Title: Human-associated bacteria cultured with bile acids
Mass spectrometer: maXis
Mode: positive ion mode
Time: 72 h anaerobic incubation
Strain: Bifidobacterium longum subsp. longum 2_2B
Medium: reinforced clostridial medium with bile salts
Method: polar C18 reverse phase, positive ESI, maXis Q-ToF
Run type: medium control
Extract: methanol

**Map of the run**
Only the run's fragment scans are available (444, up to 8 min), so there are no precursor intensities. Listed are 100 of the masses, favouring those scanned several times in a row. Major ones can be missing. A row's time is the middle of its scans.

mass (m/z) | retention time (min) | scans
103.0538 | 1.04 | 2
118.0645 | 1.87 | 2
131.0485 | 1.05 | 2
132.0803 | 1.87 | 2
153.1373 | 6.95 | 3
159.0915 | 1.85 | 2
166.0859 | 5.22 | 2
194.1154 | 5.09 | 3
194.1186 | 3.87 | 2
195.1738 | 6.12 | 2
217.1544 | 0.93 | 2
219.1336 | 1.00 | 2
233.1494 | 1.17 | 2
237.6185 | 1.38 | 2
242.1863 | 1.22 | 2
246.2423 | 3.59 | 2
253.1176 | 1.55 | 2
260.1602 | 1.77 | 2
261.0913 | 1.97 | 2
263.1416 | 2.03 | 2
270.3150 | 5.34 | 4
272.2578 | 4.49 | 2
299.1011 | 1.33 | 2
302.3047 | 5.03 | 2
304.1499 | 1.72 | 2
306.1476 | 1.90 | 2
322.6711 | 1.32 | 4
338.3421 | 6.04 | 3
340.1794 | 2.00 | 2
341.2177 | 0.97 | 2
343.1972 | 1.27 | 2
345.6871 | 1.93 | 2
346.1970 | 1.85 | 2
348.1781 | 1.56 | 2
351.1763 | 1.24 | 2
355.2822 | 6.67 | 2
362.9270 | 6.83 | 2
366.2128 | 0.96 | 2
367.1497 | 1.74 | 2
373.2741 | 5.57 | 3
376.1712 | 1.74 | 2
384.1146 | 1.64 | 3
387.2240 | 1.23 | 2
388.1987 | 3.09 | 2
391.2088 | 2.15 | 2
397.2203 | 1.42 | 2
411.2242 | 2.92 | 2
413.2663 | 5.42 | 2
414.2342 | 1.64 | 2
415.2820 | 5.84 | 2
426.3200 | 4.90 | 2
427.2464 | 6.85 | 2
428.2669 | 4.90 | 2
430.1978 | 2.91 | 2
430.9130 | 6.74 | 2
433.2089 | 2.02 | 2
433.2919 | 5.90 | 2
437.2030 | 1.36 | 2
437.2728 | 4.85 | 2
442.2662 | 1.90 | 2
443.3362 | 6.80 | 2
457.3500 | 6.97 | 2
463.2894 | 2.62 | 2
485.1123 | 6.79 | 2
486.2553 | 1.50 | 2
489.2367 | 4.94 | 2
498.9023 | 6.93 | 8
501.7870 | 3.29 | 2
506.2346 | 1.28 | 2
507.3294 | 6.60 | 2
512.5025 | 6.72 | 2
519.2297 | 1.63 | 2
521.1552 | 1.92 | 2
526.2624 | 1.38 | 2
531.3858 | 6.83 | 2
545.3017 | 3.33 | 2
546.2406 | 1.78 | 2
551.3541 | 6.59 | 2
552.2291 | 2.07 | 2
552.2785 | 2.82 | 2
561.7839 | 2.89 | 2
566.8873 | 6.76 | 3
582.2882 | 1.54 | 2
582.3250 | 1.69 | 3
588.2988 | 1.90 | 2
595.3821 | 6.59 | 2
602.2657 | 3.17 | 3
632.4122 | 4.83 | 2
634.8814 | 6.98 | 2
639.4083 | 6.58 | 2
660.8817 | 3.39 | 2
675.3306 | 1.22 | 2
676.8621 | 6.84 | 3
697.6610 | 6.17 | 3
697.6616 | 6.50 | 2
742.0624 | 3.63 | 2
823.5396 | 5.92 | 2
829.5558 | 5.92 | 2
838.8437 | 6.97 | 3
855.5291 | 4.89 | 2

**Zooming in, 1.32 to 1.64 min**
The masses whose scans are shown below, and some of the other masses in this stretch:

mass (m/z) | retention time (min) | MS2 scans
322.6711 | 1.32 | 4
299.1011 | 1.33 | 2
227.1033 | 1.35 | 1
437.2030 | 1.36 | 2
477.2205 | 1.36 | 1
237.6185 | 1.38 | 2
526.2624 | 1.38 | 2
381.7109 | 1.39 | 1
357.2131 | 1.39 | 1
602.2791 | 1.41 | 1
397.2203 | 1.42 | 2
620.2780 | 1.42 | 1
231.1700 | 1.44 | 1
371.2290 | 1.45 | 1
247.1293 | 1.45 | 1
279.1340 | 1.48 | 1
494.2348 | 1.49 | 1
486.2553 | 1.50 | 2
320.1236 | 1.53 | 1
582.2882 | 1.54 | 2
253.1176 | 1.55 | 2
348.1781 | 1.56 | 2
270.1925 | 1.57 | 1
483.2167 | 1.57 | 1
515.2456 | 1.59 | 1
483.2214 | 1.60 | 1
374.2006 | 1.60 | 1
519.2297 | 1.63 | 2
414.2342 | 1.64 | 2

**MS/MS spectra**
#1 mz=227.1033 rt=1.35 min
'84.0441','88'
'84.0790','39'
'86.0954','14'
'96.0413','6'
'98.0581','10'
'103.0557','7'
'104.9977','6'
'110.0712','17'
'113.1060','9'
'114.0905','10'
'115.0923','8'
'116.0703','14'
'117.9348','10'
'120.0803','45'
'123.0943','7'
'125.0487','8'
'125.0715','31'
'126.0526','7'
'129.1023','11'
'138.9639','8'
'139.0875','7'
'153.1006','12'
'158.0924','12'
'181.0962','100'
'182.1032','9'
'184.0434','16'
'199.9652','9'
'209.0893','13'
Composition C10H15N2O4+; not identified further. This scan alone may not settle the call.
Fragment ions:
- 84.0441 C4H6NO+
- 86.0954 C5H12N+
- 114.0905 C6H12NO+
- 116.0703 C5H10NO2+
- 120.0803 C8H10N+
- 125.0715 C6H9N2O+
- 129.1023 C6H13N2O+ (loss of C4H2O3)
- 139.0875 C7H11N2O+ (loss of C3H4O3)
- 181.0962 C9H13N2O2+ (loss of CH2O2)

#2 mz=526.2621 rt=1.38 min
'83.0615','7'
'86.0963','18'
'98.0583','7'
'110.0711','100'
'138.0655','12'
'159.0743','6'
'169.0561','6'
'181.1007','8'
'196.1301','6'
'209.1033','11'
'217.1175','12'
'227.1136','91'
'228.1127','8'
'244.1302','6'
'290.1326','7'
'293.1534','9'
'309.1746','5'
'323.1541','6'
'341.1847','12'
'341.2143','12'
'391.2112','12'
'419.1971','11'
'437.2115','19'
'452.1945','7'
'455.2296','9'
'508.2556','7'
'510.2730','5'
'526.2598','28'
[M+H]+ of C22H35N7O8; a weak lead is CC(C)CC(NC(=O)CNC(=O)C(N)CCC(=O)O)C(=O)NC(Cc1cnc[nH]1)C(=O)NC(C)C(=O)O or something close to it. Class: Polypeptides.
Fragment ions:
- 86.0963 C5H12N+
- 110.0711 C5H8N3+
- 138.0655 C6H8N3O+
- 181.1007 C14H13+
- 209.1033 C9H13N4O2+
- 217.1175 C9H17N2O4+
- 228.1127 C13H14N3O+
- 341.2143 C11H29N6O6+
- 526.2598 precursor
Structure candidates for C22H35N7O8 [M+H]+, most likely first:
- CC(C)CC(NC(=O)CNC(=O)C(N)CCC(=O)O)C(=O)NC(Cc1cnc[nH]1)C(=O)NC(C)C(=O)O: 13%
- something else: 87%

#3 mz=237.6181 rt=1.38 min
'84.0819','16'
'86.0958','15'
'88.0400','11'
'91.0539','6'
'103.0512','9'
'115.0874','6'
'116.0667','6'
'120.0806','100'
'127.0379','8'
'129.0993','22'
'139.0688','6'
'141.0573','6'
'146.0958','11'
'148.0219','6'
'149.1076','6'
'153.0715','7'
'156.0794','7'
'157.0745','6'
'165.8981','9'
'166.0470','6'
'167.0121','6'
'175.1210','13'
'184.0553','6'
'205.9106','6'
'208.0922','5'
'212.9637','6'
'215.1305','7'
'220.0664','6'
No confident formula. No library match.

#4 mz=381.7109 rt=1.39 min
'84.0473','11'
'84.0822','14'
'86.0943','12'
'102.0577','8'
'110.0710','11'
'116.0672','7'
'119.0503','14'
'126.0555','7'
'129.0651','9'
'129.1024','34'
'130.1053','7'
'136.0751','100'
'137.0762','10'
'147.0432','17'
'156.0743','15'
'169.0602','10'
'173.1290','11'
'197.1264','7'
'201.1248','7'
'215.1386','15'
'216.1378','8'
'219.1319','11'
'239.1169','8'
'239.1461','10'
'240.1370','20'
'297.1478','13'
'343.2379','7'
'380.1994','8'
Low-mass fragments fit 169.0602 C7H9N2O3+, 129.1024 C6H13N2O+, 129.0651 C5H9N2O2+, 126.0555 C6H8NO2+, 110.0710 C5H8N3+. No confident formula. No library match.

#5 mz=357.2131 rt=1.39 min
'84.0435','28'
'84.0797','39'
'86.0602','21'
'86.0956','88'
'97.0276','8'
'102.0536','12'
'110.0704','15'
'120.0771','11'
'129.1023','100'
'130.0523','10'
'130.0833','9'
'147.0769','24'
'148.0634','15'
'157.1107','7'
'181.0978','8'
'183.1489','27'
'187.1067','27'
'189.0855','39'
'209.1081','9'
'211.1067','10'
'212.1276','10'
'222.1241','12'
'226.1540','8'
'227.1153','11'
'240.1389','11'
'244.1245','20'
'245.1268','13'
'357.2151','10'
[M+H]+ of C16H28N4O5; a weak lead is Ile-Pro-Gln, CCC(C)C(N)C(=O)N1CCCC1C(=O)NC(CCC(N)=O)C(=O)O or something close to it. This scan alone may not settle the call.
Fragment ions:
- 84.0435 C4H6NO+
- 86.0602 C4H8NO+
- 86.0956 C5H12N+
- 97.0276 C5H5O2+
- 110.0704 C5H8N3+
- 120.0771 C3H10N3O2+
- 129.1023 C6H13N2O+
- 147.0769 C5H11N2O3+
- 148.0634 C8H8N2O+•
- 181.0978 C9H13N2O2+
- 183.1489 C10H19N2O+
- 187.1067 C8H15N2O3+
- 209.1081 C14H13N2+
- 211.1067 C10H15N2O3+
- 212.1276 C11H18NO3+
- 222.1241 C11H16N3O2+
- 226.1540 C11H20N3O2+
- 227.1153 C11H17NO4+•
- 357.2151 precursor
Structure candidates for C16H28N4O5 [M+H]+, most likely first:
- Ile-Pro-Gln, CCC(C)C(N)C(=O)N1CCCC1C(=O)NC(CCC(N)=O)C(=O)O: 31%
- Leu-Pro-Gln, CC(C)CC(N)C(=O)N1CCCC1C(=O)NC(CCC(N)=O)C(=O)O: 16%
- something else: 53%

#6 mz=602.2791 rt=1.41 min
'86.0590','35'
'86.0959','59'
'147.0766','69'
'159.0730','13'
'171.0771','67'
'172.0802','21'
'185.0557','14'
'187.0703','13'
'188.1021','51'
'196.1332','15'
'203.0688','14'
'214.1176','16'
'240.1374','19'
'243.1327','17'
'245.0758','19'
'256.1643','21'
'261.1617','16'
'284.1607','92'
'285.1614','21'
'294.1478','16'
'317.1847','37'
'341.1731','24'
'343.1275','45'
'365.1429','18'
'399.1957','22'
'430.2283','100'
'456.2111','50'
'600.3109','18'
C24H40N7O11+; most likely C24H39N7O11 as [M+H]+. No structure assigned. This scan alone may not settle the call.
Fragment ions:
- 86.0959 C5H12N+
- 147.0766 C5H11N2O3+
- 171.0771 C7H11N2O3+
- 185.0557 C7H9N2O4+
- 188.1021 C7H14N3O3+
- 196.1332 C11H18NO2+
- 203.0688 C10H9N3O2+•
- 214.1176 C9H16N3O3+
- 240.1374 C16H18NO+
- 245.0758 C9H13N2O6+
- 343.1275 C15H21NO8+•

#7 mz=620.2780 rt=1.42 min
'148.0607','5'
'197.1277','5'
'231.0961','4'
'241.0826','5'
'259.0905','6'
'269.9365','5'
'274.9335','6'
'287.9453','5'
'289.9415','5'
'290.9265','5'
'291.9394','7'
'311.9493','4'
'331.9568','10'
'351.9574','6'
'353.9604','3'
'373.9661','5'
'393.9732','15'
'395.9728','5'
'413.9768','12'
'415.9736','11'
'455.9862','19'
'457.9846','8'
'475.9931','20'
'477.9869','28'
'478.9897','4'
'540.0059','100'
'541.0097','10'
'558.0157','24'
Best ion formula, uncertain: C25H42N5O13+. This scan alone may not settle the call. Much of the strong signal is not assigned to this ion.

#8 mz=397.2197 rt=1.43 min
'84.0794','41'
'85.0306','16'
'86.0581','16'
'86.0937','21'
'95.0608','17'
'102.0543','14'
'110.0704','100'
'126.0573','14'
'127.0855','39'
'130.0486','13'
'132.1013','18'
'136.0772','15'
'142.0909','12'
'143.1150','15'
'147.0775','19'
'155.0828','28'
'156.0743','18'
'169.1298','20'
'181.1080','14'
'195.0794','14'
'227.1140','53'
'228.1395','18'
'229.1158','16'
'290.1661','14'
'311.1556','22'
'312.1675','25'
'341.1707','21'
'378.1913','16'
Best ion formula, uncertain: C17H29N6O5+.

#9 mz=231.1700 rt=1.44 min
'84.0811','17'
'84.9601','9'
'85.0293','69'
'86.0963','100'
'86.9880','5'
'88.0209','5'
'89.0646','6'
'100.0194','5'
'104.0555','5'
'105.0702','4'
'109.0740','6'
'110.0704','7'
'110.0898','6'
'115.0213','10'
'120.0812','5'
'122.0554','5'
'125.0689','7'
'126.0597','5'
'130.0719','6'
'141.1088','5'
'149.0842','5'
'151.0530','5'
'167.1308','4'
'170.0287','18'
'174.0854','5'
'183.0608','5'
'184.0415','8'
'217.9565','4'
C11H23N2O3+; most likely C11H22N2O3 as [M+H]+. No structure assigned. Class: Carboxylic acids and derivatives.
Fragment ions:
- 84.0811 C5H10N+
- 85.0293 C4H5O2+
- 86.0963 C5H12N+
- 105.0702 C8H9+
- 120.0812 C8H10N+

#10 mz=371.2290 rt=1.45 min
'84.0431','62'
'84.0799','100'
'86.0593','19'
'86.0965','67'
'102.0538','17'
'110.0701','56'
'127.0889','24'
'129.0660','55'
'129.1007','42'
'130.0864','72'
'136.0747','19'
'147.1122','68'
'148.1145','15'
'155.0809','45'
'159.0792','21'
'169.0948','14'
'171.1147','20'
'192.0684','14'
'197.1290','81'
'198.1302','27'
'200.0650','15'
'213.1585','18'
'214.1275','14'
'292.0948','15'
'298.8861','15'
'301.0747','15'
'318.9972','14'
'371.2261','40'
Composition C17H31N4O5+; not identified further. This scan alone may not settle the call.
Fragment ions:
- 84.0799 C5H10N+
- 86.0593 C4H8NO+
- 86.0965 C5H12N+
- 129.0660 C5H9N2O2+
- 130.0864 C6H12NO2+
- 147.1122 C6H15N2O2+
- 155.0809 C7H11N2O2+
- 159.0792 C9H9N3+•
- 192.0684 C13H8N2+•
- 197.1290 C10H17N2O2+
- 213.1585 C11H21N2O2+
- 371.2261 precursor

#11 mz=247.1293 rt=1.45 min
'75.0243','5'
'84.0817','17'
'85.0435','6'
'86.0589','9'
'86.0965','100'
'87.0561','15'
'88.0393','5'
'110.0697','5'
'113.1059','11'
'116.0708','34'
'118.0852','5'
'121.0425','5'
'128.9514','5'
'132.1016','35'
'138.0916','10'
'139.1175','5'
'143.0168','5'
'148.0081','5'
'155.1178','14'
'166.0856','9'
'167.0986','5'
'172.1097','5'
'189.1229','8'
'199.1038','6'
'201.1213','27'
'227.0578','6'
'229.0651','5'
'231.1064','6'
C10H19N2O5+; most likely C10H18N2O5 as [M+H]+. No structure assigned. Class: Carboxylic acids and derivatives.
Fragment ions:
- 84.0817 C5H10N+
- 86.0965 C5H12N+
- 87.0561 C3H7N2O+
- 88.0393 C3H6NO2+
- 116.0708 C5H10NO2+
- 118.0852 C5H12NO2+
- 132.1016 C6H14NO2+
- 138.0916 C8H12NO+
- 155.1178 C8H15N2O+ (loss of C2H4O4)
- 166.0856 C9H12NO2+
- 189.1229 C8H17N2O3+ (loss of C2H2O2)
Structure candidates for C10H18N2O5 [M+H]+, most likely first:
- aspartylleucine, CC(C)CC(NC(=O)C(N)CC(=O)O)C(=O)O: 10%
- Leu-Asp, CC(C)CC(N)C(=O)NC(CC(=O)O)C(=O)O: 5%
- beta-Aspartylleucine, CC(C)CC(NC(=O)CC(N)C(=O)O)C(=O)O: 4%
- something else: 81%

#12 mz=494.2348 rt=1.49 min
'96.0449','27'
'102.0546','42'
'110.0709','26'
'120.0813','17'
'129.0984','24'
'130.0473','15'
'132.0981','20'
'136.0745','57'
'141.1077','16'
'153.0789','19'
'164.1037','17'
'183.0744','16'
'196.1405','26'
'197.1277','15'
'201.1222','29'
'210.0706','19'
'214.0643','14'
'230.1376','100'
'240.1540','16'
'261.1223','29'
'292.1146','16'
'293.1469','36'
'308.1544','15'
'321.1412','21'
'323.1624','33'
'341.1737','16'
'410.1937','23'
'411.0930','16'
Best ion formula, uncertain: C20H36N3O11+. This scan alone may not settle the call.
Fragment ions:
- 96.0449 C5H6NO+
- 102.0546 C4H8NO2+
- 110.0709 C5H8N3+
- 120.0813 C8H10N+
- 153.0789 C8H11NO2+•
- 164.1037 C5H14N3O3+
- 197.1277 C10H17N2O2+
- 201.1222 C9H17N2O3+
- 230.1376 C11H20NO4+
- 240.1540 C8H22N3O5+
- 261.1223 C14H17N2O3+
- 292.1146 C10H18N3O7+
- 341.1737 C19H23N3O3+•
- 410.1937 C19H28N3O7+

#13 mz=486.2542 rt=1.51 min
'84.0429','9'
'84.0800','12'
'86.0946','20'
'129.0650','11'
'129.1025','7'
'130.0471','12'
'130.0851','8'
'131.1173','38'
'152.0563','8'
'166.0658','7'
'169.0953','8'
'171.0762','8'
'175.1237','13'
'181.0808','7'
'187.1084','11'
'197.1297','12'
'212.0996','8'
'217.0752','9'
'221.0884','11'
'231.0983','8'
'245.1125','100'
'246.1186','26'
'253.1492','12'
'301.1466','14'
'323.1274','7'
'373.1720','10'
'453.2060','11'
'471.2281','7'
Best ion formula, uncertain: C21H36N5O8+. This scan alone may not settle the call.
Fragment ions:
- 84.0800 C5H10N+
- 129.0650 C5H9N2O2+
- 129.1025 C6H13N2O+
- 131.1173 C6H15N2O+
- 166.0658 C12H8N+
- 171.0762 C7H11N2O3+
- 175.1237 C11H15N2+
- 187.1084 C8H15N2O3+
- 217.0752 C15H9N2+
- 221.0884 C6H13N4O5+
- 231.0983 C9H15N2O5+
- 245.1125 C10H17N2O5+
- 253.1492 C8H21N4O5+
- 373.1720 C15H25N4O7+

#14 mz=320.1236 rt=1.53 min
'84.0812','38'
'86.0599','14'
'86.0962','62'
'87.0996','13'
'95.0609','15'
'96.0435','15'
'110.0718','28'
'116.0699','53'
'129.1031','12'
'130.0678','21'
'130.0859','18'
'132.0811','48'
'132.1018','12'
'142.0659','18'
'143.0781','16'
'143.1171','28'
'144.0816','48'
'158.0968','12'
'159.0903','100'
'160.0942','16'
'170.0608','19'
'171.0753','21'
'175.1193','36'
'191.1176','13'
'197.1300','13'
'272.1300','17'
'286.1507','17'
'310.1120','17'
Best ion formula, uncertain: C15H18N3O5+. Class: Carboxylic acids and derivatives.
Fragment ions:
- 84.0812 C5H10N+
- 86.0599 C4H8NO+
- 86.0962 C5H12N+
- 95.0609 C5H7N2+
- 96.0435 C5H6NO+
- 110.0718 C5H8N3+
- 116.0699 C5H10NO2+
- 129.1031 C6H13N2O+
- 130.0859 C6H12NO2+
- 132.0811 C9H10N+
- 142.0659 C10H8N+
- 144.0816 C10H10N+
- 158.0968 C11H12N+
- 170.0608 C11H8NO+
- 191.1176 C11H15N2O+
Structure candidates for C15H17N3O5 [M+H]+, most likely first:
- Tryptophyl-Aspartate, NC(Cc1c[nH]c2ccccc12)C(=O)NC(CC(=O)O)C(=O)O: 39%
- something else: 61%

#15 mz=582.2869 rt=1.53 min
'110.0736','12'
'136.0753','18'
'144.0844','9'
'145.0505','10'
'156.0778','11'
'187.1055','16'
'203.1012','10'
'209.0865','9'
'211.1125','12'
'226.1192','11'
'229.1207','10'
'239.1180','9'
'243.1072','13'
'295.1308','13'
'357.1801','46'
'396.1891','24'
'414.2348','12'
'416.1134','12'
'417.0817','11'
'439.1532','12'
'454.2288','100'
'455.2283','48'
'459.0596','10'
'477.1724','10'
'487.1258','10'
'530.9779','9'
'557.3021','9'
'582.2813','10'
Best ion formula, uncertain: C25H40N7O9+. This scan alone may not settle the call.
Fragment ions:
- 136.0753 C8H10NO+
- 211.1125 C15H15O+
- 226.1192 C10H16N3O3+
- 239.1180 C15H15N2O+
- 243.1072 C8H19O8+
- 295.1308 C15H15N6O+
- 357.1801 C20H25N2O4+
- 414.2348 C18H32N5O6+
- 454.2288 C20H32N5O7+
- 477.1724 C22H27N3O9+•
- 582.2813 precursor
Structure candidates for C25H39N7O9 [M+H]+, most likely first:
- CC(N)C(=O)NCC(=O)N1CCCC1C(=O)N1CC(O)CC1C(=O)NCC(=O)N1CCCC1C(=O)NC(C)C(=O)O (in silico): 10%
- something else: 90%

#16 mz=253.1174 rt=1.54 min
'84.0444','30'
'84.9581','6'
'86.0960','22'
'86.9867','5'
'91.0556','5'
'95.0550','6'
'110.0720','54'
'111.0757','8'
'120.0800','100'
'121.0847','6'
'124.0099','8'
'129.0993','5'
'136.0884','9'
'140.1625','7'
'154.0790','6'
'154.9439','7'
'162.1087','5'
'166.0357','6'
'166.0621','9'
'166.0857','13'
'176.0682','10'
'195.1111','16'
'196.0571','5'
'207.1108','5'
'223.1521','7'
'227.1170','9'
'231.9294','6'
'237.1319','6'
[M+H]+ of C12H16N2O4; a weak lead is Ser-phe, NC(CO)C(=O)NC(Cc1ccccc1)C(=O)O or something close to it.
Fragment ions:
- 84.0444 C4H6NO+
- 86.0960 C5H12N+
- 120.0800 C8H10N+
- 166.0857 C9H12NO2+ (loss of C3H5NO2)

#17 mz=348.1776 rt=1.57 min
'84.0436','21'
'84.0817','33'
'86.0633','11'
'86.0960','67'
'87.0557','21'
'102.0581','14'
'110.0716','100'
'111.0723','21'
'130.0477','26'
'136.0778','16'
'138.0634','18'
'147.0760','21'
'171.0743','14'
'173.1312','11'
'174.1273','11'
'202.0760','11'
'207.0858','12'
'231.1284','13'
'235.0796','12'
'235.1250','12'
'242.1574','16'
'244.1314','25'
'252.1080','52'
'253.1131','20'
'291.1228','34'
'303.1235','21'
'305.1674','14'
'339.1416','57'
Low-mass fragments fit 174.1273 C12H16N+, 147.0760 C5H11N2O3+, 87.0557 C3H7N2O+, 86.0960 C5H12N+, 84.0817 C5H10N+, 84.0436 C4H6NO+. Commonly read as 86.0960 (leucine or isoleucine immonium), 84.0817 (lysine or pipecolate immonium), 84.0436 (glutamate or glutamine fragment), though other structures fit. No confident formula. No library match.

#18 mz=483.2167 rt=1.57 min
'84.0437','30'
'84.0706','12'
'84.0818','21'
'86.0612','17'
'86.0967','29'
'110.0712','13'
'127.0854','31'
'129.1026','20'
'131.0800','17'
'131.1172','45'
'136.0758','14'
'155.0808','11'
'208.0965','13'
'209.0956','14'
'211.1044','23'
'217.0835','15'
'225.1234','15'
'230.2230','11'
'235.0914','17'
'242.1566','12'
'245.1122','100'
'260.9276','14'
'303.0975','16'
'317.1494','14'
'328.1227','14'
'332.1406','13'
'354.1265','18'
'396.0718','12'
Low-mass fragments fit 136.0758 C8H10NO+, 129.1026 C6H13N2O+, 86.0967 C5H12N+, 84.0437 C4H6NO+. Commonly read as 86.0967 (leucine or isoleucine immonium), 84.0437 (glutamate or glutamine fragment), though other structures fit. No confident formula. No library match.

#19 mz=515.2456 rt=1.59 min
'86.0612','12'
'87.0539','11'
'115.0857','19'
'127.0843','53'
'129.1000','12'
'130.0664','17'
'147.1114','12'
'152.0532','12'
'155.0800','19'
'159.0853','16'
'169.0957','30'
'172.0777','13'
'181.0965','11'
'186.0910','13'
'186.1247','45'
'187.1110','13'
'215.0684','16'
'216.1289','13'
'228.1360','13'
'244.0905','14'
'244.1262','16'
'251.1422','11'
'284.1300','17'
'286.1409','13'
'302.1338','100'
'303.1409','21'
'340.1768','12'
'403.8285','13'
C21H35N6O9+; most likely C21H34N6O9 as [M+H]+. No structure assigned. This scan alone may not settle the call.
Fragment ions:
- 115.0857 C5H11N2O+
- 155.0800 C5H9N5O+•
- 169.0957 C6H11N5O+•
- 181.0965 C9H13N2O2+
- 186.0910 C12H12NO+
- 187.1110 C13H15O+
- 215.0684 C9H7N6O+
- 244.1262 C5H18N5O6+
- 302.1338 C12H20N3O6+
Structure candidates for C21H34N6O9 [M+H]+, most likely first:
- CC(C)C(NC(=O)C(N)CC(N)=O)C(=O)N1CCCC1C(=O)NCC(=O)NC(CCC(=O)O)C(=O)O (in silico): 11%
- something else: 89%

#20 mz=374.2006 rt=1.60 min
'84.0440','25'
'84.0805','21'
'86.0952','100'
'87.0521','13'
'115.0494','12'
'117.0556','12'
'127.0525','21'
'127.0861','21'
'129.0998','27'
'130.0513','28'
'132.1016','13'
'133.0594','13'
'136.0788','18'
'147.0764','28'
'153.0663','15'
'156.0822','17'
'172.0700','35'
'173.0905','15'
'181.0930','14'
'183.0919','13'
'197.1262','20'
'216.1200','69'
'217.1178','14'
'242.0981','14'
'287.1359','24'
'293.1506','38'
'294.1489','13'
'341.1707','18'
Low-mass fragments fit 147.0764 C5H11N2O3+, 115.0494 C4H7N2O2+, 84.0805 C5H10N+, 84.0440 C4H6NO+. Commonly read as 84.0805 (lysine or pipecolate immonium), 84.0440 (glutamate or glutamine fragment), though other structures fit. No confident formula. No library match.

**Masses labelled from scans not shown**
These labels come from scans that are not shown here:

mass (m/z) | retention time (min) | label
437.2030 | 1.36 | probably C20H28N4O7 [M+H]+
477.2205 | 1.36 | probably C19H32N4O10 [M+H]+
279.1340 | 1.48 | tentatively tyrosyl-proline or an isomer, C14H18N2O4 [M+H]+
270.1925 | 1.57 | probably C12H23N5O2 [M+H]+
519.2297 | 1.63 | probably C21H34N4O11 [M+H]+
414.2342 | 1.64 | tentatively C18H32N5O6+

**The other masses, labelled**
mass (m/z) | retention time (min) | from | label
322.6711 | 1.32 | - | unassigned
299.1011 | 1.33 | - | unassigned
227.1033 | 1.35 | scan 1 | probably C10H15N2O4+
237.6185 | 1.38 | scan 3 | unassigned
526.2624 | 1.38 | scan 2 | tentatively CC(C)CC(NC(=O)CNC(=O)C(N)CCC(=O)O)C(=O)NC(Cc1cnc[nH]1)C(=O)NC(C)C(=O)O or an isomer, C22H35N7O8 [M+H]+
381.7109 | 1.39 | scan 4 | unassigned
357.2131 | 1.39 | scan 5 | tentatively Ile-Pro-Gln or an isomer, C16H28N4O5 [M+H]+
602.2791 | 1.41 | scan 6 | probably C24H39N7O11 [M+H]+
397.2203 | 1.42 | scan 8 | tentatively C17H29N6O5+
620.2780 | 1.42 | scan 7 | tentatively C25H42N5O13+ (the spectrum may be mixed)
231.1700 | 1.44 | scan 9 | probably C11H22N2O3 [M+H]+
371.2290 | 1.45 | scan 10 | probably C17H31N4O5+
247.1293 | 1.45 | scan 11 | probably C10H18N2O5 [M+H]+
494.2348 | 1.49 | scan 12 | tentatively C20H36N3O11+
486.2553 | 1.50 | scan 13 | tentatively C21H36N5O8+
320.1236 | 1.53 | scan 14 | tentatively C15H18N3O5+
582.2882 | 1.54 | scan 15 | tentatively C25H40N7O9+
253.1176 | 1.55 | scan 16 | tentatively Ser-phe or an isomer, C12H16N2O4 [M+H]+
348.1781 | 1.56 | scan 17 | unassigned
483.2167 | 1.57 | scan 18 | unassigned
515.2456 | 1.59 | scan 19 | probably C21H34N6O9 [M+H]+
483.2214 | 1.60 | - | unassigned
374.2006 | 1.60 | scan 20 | unassigned